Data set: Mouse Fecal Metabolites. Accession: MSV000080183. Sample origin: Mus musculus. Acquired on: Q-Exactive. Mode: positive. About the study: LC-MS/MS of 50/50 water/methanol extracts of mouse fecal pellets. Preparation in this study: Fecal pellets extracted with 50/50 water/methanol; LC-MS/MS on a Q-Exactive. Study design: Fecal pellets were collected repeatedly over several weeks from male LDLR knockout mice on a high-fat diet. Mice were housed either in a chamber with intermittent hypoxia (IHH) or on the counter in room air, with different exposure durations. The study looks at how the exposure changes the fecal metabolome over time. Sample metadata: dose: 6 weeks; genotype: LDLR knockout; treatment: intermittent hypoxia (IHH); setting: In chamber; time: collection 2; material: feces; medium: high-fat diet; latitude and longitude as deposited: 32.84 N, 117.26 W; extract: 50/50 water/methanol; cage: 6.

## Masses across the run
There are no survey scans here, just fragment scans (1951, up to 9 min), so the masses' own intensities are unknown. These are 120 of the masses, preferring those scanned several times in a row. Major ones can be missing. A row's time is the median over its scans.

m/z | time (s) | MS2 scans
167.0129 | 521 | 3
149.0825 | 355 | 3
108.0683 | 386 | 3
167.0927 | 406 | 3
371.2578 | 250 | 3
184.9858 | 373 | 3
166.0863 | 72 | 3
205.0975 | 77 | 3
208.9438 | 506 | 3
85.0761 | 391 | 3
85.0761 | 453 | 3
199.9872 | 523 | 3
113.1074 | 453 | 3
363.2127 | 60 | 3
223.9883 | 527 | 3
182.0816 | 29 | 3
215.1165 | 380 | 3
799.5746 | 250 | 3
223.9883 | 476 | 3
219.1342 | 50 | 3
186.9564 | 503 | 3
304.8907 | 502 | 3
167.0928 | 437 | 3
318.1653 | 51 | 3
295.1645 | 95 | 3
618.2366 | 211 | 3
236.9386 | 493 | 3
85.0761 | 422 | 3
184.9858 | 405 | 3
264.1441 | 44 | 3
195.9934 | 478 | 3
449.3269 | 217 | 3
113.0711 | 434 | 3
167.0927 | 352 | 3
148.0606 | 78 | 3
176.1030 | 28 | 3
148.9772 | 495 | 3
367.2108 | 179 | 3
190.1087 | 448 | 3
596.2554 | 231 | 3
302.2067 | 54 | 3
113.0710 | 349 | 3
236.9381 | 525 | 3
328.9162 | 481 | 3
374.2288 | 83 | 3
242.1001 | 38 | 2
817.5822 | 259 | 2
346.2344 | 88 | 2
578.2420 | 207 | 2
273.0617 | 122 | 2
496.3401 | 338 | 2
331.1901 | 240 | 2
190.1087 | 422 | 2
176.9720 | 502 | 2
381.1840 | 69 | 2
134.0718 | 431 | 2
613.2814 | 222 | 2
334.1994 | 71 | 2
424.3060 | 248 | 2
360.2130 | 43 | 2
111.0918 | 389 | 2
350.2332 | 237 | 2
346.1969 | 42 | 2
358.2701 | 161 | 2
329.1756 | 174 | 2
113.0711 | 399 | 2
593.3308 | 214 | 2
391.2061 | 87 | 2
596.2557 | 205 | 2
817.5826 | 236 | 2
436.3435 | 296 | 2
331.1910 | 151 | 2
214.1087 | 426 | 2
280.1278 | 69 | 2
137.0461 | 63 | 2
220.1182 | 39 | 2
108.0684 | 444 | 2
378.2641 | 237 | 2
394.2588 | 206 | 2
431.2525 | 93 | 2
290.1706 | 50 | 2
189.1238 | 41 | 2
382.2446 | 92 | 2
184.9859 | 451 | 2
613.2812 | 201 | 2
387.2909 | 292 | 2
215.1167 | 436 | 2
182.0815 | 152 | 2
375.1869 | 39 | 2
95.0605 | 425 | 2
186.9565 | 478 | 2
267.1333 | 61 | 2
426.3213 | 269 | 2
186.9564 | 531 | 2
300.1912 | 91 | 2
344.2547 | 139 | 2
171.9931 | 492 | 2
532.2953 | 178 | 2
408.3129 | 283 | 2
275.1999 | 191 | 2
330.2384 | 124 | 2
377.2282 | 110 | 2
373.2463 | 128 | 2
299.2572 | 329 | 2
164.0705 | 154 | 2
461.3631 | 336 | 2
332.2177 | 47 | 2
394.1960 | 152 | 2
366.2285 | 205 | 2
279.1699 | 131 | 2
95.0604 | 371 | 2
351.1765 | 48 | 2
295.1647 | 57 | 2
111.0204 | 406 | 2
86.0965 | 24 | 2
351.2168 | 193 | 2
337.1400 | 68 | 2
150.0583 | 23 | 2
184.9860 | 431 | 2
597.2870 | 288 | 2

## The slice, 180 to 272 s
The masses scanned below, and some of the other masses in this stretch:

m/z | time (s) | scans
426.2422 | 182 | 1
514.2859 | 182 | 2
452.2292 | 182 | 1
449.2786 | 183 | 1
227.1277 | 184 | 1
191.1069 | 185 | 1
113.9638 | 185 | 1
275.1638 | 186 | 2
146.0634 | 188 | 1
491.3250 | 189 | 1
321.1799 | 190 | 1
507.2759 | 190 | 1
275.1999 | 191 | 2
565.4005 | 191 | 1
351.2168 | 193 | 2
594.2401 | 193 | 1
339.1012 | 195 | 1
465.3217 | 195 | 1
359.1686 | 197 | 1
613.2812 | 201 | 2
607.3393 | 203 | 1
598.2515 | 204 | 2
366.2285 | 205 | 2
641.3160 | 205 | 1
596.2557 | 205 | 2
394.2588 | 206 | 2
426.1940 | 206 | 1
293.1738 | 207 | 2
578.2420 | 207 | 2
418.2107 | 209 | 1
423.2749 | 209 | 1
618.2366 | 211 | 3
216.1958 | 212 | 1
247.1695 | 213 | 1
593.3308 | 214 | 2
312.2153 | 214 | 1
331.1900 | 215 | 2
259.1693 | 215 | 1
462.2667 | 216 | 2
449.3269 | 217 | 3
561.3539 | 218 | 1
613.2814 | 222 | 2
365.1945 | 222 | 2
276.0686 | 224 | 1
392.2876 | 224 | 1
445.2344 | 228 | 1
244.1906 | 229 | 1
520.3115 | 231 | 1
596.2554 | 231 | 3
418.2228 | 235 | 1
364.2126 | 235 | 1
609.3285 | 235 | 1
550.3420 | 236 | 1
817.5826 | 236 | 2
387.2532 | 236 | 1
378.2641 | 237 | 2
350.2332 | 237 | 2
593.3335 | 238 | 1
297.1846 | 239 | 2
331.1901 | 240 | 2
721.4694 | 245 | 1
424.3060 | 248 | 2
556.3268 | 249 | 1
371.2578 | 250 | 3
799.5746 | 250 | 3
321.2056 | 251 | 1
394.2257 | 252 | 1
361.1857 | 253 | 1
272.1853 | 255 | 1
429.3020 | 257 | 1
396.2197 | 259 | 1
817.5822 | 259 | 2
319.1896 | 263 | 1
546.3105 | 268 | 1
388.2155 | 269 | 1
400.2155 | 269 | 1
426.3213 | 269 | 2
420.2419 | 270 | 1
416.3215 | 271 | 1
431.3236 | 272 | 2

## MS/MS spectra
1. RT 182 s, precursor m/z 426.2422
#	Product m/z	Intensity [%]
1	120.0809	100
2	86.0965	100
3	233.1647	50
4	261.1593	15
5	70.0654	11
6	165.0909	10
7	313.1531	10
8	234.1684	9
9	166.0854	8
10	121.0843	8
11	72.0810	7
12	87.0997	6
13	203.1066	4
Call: C24H32N3O4+; most likely C24H31N3O4 as [M+H]+. No structure assigned. Estimated probability 0.99.
Chance of each structure for C24H31N3O4 [M+H]+:
  Ile-Phe-Phe, CCC(C)C(N)C(=O)NC(Cc1ccccc1)C(=O)NC(Cc1ccccc1)C(=O)O (44%)
  Leu-Phe-Phe, CC(C)CC(N)C(=O)NC(Cc1ccccc1)C(=O)NC(Cc1ccccc1)C(=O)O (9%)
  something else (47%)

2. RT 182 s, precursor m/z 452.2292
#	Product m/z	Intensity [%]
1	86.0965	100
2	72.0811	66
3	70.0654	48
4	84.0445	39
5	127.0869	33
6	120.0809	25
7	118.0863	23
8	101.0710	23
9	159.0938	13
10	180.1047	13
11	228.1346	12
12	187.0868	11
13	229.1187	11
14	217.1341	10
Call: Low-mass fragments fit 120.0809 C8H10N+, 86.0965 C5H12N+, 84.0445 C4H6NO+, 72.0811 C4H10N+, 70.0654 C4H8N+. Commonly read as 120.0809 (phenylalanine immonium), 86.0965 (leucine or isoleucine immonium), 84.0445 (glutamate or glutamine fragment), though other structures fit.

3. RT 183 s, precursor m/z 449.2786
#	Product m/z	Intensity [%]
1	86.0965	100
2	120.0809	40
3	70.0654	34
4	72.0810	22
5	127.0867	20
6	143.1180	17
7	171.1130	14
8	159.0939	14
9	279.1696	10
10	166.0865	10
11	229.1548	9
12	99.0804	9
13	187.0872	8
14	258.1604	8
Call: C23H37N4O5+; most likely C23H36N4O5 as [M+H]+. No structure assigned. Estimated probability 0.93.

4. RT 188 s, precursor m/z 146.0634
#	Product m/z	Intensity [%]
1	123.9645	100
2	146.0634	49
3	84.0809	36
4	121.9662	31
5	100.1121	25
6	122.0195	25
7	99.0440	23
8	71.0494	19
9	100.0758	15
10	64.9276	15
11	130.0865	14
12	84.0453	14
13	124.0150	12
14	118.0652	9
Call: Best ion formula, uncertain: C6H12NOS+. The call may need more than this one scan. Much of the strong signal is not assigned to this ion.

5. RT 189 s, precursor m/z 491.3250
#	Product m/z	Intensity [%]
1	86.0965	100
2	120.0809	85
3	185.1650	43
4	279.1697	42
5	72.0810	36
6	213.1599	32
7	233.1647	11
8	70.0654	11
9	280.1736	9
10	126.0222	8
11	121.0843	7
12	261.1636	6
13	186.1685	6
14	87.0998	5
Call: Fragment formulas: 279.1697 C15H23N2O3+, 213.1599 C11H21N2O2+, 185.1650 C10H21N2O+, 120.0809 C8H10N+, 86.0965 C5H12N+, 72.0810 C4H10N+. Tentatively CC(C)CC(N)C(=O)NC(CC(C)C)C(=O)NC(C(=O)NC(Cc1ccccc1)C(=O)O)C(C)C or a related isomer (C26H42N4O5, [M+H]+). Estimated probability 0.53.

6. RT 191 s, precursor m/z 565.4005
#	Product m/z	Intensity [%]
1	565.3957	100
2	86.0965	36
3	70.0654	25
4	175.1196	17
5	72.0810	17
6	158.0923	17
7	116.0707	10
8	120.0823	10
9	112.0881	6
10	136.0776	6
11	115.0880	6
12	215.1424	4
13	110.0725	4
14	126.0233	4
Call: [M+H]+ of C30H52N4O6; probably Arg-CA, CC(CCC(=O)NC(CCCNC(=N)N)C(=O)O)C1CCC2C3C(O)CC4CC(O)CCC4(C)C3CC(O)C12C or a near isomer. This scan alone may not settle the call. Estimated probability 0.85.

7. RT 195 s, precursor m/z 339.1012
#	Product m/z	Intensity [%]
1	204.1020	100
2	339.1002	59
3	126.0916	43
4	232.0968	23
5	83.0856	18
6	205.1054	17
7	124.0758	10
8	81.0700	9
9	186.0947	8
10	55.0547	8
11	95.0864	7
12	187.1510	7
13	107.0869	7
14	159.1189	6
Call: Ranked ion formulas (unconfirmed): C15H19N2O5S+ 0.52. The first would be C15H18N2O5S as [M+H]+. Low-mass fragments fit 107.0869 C8H11+, 95.0864 C7H11+, 83.0856 C6H11+, 81.0700 C6H9+, 55.0547 C4H7+.

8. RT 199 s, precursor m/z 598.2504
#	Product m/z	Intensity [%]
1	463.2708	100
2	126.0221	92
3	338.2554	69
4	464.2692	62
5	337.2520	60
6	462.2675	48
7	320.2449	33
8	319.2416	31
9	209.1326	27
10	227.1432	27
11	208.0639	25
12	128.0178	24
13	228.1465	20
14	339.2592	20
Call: No confident match or formula.

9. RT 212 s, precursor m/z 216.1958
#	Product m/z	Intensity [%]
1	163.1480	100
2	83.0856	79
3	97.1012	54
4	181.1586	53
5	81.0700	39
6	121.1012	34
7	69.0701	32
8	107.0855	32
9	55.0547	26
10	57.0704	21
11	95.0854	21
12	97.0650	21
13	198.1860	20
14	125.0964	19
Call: The ion is C12H26NO2+. Estimated probability 1.00.

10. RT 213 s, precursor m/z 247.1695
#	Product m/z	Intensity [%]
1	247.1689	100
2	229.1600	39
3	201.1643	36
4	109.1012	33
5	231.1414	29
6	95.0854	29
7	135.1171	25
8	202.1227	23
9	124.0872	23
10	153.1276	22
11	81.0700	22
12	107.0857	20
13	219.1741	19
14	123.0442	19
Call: The ion is C16H23O2+. Estimated probability 1.00.

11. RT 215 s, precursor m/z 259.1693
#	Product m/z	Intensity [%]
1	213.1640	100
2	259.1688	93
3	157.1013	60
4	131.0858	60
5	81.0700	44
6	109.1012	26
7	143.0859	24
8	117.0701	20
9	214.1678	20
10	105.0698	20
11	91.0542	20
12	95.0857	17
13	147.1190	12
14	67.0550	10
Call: The ion is C17H23O2+. Estimated probability 1.00.

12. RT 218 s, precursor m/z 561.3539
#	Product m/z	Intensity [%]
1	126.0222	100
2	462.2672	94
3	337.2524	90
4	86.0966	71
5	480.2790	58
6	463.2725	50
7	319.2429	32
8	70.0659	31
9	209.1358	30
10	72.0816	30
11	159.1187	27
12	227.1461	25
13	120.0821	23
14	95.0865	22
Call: Peaks explained: 462.2672 C26H40NO4S+, 126.0222 C2H8NO3S+. C28H53N2O7S+; most likely C28H49NO7S as [M+NH4]+. No structure assigned. Estimated probability 0.94.

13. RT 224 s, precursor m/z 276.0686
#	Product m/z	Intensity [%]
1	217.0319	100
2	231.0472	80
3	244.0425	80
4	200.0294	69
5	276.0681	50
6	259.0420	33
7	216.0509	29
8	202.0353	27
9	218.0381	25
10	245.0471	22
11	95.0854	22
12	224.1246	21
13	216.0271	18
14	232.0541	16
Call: Peaks explained: 259.0420 C14H11O3S+, 244.0425 C13H10NO2S+, 231.0472 C13H11O2S+, 217.0319 C12H9O2S+. The ion is C14H14NO3S+. Estimated probability 0.90.

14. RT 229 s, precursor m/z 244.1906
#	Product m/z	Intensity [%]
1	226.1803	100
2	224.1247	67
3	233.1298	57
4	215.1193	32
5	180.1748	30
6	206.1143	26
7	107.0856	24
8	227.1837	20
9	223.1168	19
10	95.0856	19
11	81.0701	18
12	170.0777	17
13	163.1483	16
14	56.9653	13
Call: Assigned ions: 226.1803 C13H24NO2+, 180.1748 C12H22N+, 107.0856 C8H11+. C13H26NO3+; most likely C13H25NO3 as [M+H]+. No structure assigned. Much of the strong signal is not assigned to this ion.

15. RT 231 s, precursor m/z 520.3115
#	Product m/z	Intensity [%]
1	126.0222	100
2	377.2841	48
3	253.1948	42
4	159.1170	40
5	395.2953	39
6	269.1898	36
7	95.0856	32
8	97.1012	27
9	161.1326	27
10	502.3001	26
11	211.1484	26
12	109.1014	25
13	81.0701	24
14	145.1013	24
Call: Formula only (level 4): ion C29H46NO5S+; adduct uncertain.

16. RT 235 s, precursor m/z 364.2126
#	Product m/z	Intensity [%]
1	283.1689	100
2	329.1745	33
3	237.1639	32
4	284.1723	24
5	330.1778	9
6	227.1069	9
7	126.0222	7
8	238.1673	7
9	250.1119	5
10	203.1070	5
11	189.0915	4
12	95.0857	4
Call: C20H30NO5+; most likely C20H26O5 as [M+NH4]+. No structure assigned. Estimated probability 0.97.
Chance of each structure for C20H26O5 [M+NH4]+:
  CC(C(=O)O)c1ccc2c(c1)C(O)CC1C(C)(C(=O)O)CCCC21C (in silico) (8%)
  CC(CO)c1ccc2c(c1)C(=O)CC1C(C)(C(=O)O)CCC(O)C21C (5%)
  something else (87%)

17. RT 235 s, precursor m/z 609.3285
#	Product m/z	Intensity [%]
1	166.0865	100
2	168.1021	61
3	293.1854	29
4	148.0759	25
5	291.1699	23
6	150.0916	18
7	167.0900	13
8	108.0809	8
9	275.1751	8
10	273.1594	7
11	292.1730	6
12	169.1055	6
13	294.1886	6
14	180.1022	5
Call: The ion is C33H45N4O7+. Estimated probability 0.96.

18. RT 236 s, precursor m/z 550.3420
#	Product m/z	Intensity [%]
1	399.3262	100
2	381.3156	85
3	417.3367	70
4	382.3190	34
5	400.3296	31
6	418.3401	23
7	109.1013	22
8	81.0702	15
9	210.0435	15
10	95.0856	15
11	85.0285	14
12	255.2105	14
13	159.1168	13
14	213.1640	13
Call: C27H52NO8S+; most likely C27H48O8S as [M+NH4]+. No structure assigned. Estimated probability 0.94.
Chance of each structure for C27H48O8S [M+NH4]+:
  CC(CCCC(C)(O)COS(=O)(=O)O)C1CCC2C3C(O)CC4CC(O)CCC4(C)C3CC(O)C12C (14%)
  5b-Cyprinol sulfate, CC(CCCC(CO)COS(=O)(=O)O)C1CCC2C3C(O)CC4CC(O)CCC4(C)C3CC(O)C12C (6%)
  CC(CO)C(CCC(C)C1CCC2C3C(O)CC4CC(O)CCC4(C)C3CC(O)C12C)OS(=O)(=O)O (in silico) (3%)
  something else (77%)

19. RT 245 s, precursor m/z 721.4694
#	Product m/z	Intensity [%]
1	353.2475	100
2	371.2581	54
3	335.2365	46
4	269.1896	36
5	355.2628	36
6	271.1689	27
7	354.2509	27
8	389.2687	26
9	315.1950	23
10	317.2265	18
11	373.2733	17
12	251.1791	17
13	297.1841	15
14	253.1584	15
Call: Best ion formula, uncertain: C44H65O8+. This ion alone may not settle the call. Estimated probability 0.78.

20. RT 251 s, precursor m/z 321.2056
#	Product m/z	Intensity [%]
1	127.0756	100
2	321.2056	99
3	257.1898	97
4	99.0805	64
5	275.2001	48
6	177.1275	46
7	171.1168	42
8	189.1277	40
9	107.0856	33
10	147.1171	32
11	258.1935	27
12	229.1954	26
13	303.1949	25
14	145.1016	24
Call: Fragment formulas: 257.1898 C18H25O+, 127.0756 C7H11O2+. C19H29O4+; most likely C19H28O4 as [M+H]+. No structure assigned. Estimated probability 0.72.

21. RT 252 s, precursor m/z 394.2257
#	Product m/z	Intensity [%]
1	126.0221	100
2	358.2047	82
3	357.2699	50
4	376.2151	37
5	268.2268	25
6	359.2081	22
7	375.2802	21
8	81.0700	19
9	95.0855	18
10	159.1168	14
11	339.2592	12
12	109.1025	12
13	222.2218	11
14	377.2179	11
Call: Fragments: 358.2047 C18H32NO4S+, 126.0221 C2H8NO3S+. C18H36NO6S+; most likely C18H35NO6S as [M+H]+. No structure assigned. Estimated probability 0.98.
Chance of each structure for C18H35NO6S [M+H]+:
  O=C(O)CCCCCCCCCCCCCCC(=O)NCCS(=O)(=O)O (in silico) (19%)
  something else (81%)

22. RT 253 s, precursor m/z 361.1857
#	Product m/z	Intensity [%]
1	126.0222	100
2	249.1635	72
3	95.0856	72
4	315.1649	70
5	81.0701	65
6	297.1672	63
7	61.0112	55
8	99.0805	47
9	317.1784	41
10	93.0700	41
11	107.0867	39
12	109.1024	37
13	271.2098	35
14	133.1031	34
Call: Low-mass fragments fit 109.1024 C8H13+, 107.0867 C8H11+, 95.0856 C7H11+, 93.0700 C7H9+, 81.0701 C6H9+.

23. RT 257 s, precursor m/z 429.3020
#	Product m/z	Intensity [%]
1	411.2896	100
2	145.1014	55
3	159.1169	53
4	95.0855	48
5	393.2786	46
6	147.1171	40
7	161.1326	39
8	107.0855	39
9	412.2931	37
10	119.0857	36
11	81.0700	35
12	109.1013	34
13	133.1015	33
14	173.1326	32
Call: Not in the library, but it fragments like 9-acetyl-17-hydroxy-10,14-dimethyl-20-oxahexacyclo[11.9.0.0<2,10>.0<4,9>.0<14, 19>.0<19,21>]docosane (CC(=O)C12CCCCC1CC1C3CC4OC45CC(O)CCC5(C)C3CCC12C) offset by +42.0106 = +C2H2O. So [M+H]+ of C27H40O4. The scaffold is a hypothesis.

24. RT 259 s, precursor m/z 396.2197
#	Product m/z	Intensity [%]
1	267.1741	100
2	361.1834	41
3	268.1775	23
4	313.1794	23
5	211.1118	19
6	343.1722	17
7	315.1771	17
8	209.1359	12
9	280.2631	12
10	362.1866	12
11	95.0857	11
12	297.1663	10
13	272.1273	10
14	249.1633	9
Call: Assigned product ions: 361.1834 C21H29O3S+, 343.1722 C21H27O2S+, 315.1771 C20H27OS+, 313.1794 C20H25O3+, 267.1741 C19H23O+, 211.1118 C15H15O+. Best ion formula, uncertain: C21H34NO4S+. Estimated probability 0.53.

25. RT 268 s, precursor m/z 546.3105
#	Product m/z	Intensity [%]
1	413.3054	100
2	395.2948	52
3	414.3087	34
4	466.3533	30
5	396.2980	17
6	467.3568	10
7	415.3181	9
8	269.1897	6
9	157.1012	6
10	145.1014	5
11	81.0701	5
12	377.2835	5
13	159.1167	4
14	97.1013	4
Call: The ion is C27H48NO8S+. Estimated probability 0.97.

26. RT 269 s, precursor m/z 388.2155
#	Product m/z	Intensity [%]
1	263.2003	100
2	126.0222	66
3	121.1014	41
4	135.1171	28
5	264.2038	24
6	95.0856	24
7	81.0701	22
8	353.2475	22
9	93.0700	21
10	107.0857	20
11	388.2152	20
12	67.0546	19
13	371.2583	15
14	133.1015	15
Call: Peaks explained: 263.2003 C17H27O2+, 126.0222 C2H8NO3S+. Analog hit: FA 18:3 amide of taurine | [M+H]+ | delta +1.9793 | +O -CH2. Formula C19H33NO5S, [M+H]+. The scaffold is a hypothesis.

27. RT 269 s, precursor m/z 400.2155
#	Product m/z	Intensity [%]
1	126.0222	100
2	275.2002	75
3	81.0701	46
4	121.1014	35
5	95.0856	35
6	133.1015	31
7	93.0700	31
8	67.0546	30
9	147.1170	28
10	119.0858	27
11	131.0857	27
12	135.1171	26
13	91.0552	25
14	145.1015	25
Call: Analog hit: FA 18:3 amide of taurine | [M+H]+ | delta +13.9793 | +O -H2. Formula C20H33NO5S, [M+H]+. Reads as CH2 oxidized to a carbonyl. The scaffold is a hypothesis.

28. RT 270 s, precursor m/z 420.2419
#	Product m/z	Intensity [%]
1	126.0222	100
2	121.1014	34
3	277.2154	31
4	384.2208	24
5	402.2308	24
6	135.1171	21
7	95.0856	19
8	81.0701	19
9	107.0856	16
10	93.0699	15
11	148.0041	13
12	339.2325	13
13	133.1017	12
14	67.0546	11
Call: C20H38NO6S+; most likely C20H37NO6S as [M+H]+. No structure assigned. Estimated probability 0.84.

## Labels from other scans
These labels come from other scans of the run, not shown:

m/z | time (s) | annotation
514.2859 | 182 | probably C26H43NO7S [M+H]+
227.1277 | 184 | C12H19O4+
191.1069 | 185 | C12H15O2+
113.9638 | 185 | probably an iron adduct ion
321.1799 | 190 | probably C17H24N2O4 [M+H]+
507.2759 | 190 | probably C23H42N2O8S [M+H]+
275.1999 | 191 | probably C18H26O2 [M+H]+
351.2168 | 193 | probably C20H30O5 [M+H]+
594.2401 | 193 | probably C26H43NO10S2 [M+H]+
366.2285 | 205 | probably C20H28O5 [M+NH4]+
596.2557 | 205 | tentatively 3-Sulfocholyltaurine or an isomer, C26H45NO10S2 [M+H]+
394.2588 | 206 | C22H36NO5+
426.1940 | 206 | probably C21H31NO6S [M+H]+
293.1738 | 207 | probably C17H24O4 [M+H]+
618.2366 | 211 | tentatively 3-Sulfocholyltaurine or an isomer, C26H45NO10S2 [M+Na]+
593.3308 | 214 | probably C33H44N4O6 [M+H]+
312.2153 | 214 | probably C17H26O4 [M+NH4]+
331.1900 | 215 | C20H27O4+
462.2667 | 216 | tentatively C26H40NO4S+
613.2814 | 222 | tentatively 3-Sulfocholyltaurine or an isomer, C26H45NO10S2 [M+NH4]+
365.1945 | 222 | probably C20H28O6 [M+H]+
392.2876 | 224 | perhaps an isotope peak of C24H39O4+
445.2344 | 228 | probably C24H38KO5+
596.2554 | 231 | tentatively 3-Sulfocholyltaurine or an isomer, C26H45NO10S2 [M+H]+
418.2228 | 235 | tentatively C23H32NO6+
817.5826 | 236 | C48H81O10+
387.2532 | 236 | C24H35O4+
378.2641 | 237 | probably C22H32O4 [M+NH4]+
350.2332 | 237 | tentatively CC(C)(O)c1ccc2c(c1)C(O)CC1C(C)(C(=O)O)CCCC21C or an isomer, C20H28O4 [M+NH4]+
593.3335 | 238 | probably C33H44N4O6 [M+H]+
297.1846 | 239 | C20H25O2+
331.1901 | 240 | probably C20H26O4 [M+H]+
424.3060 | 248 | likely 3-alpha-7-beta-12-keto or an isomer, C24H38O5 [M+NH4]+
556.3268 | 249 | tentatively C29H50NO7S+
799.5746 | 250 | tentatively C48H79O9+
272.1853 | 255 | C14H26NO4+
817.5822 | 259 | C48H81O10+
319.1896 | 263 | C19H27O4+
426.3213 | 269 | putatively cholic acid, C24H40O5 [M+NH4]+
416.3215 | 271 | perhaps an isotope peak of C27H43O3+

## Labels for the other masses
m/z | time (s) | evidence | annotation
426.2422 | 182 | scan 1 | probably C24H31N3O4 [M+H]+
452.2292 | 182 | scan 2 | unknown
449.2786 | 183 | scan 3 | probably C23H36N4O5 [M+H]+
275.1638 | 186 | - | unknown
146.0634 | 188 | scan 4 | tentatively C6H12NOS+ (the spectrum may be mixed)
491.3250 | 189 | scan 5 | tentatively CC(C)CC(N)C(=O)NC(CC(C)C)C(=O)NC(C(=O)NC(Cc1ccccc1)C(=O)O)C(C)C or an isomer, C26H42N4O5 [M+H]+
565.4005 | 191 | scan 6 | likely Arg-CA or an isomer, C30H52N4O6 [M+H]+
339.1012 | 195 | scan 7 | unknown
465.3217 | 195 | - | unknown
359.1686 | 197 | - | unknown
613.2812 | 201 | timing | probably [M+NH4]+ of the molecule that gives 596.2557 (tentatively 3-Sulfocholyltaurine or an isomer)
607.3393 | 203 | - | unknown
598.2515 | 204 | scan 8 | unknown
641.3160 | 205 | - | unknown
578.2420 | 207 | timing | probably [M+H-H2O]+ of the molecule that gives 596.2557 (tentatively 3-Sulfocholyltaurine or an isomer)
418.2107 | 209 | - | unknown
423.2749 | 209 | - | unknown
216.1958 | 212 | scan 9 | C12H26NO2+
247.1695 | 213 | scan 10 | C16H23O2+
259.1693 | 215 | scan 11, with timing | probably [M+H-2H2O]+ of the molecule that gives 312.2153 (C17H26O4)
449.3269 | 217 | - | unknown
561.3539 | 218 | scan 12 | probably C28H49NO7S [M+NH4]+
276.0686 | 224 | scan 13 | C14H14NO3S+
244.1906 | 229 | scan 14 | probably C13H25NO3 [M+H]+ (the spectrum may be mixed)
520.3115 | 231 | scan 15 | C29H46NO5S+
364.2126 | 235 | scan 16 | probably C20H26O5 [M+NH4]+
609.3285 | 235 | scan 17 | C33H45N4O7+
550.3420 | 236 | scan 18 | probably C27H48O8S [M+NH4]+
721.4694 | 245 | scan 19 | tentatively C44H65O8+
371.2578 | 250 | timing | probably [M+H-2H2O]+ of the molecule that gives 424.3060 (likely 3-alpha-7-beta-12-keto or an isomer)
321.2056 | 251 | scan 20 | probably C19H28O4 [M+H]+
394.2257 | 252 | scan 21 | probably C18H35NO6S [M+H]+
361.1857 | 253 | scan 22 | unknown
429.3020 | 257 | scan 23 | probably C27H40O4 [M+H]+
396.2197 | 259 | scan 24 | tentatively C21H34NO4S+
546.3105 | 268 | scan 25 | C27H48NO8S+
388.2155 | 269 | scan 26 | probably C19H33NO5S [M+H]+
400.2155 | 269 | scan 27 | probably C20H33NO5S [M+H]+
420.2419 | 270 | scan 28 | probably C20H37NO6S [M+H]+
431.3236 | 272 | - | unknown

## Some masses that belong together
- At 205 s, 3 masses probably come from one molecule, tentatively 3-Sulfocholyltaurine or an isomer (C26H45NO10S2): 596.2557 [M+H]+, 613.2812 [M+NH4]+ and 578.2420 [M+H-H2O]+.
- At 214 s, 2 masses probably come from one molecule, C17H26O4: 312.2153 [M+NH4]+ and 259.1693 [M+H-2H2O]+.
- At 248 s, 2 masses probably come from one molecule, likely 3-alpha-7-beta-12-keto or an isomer (C24H38O5): 424.3060 [M+NH4]+ and 371.2578 [M+H-2H2O]+.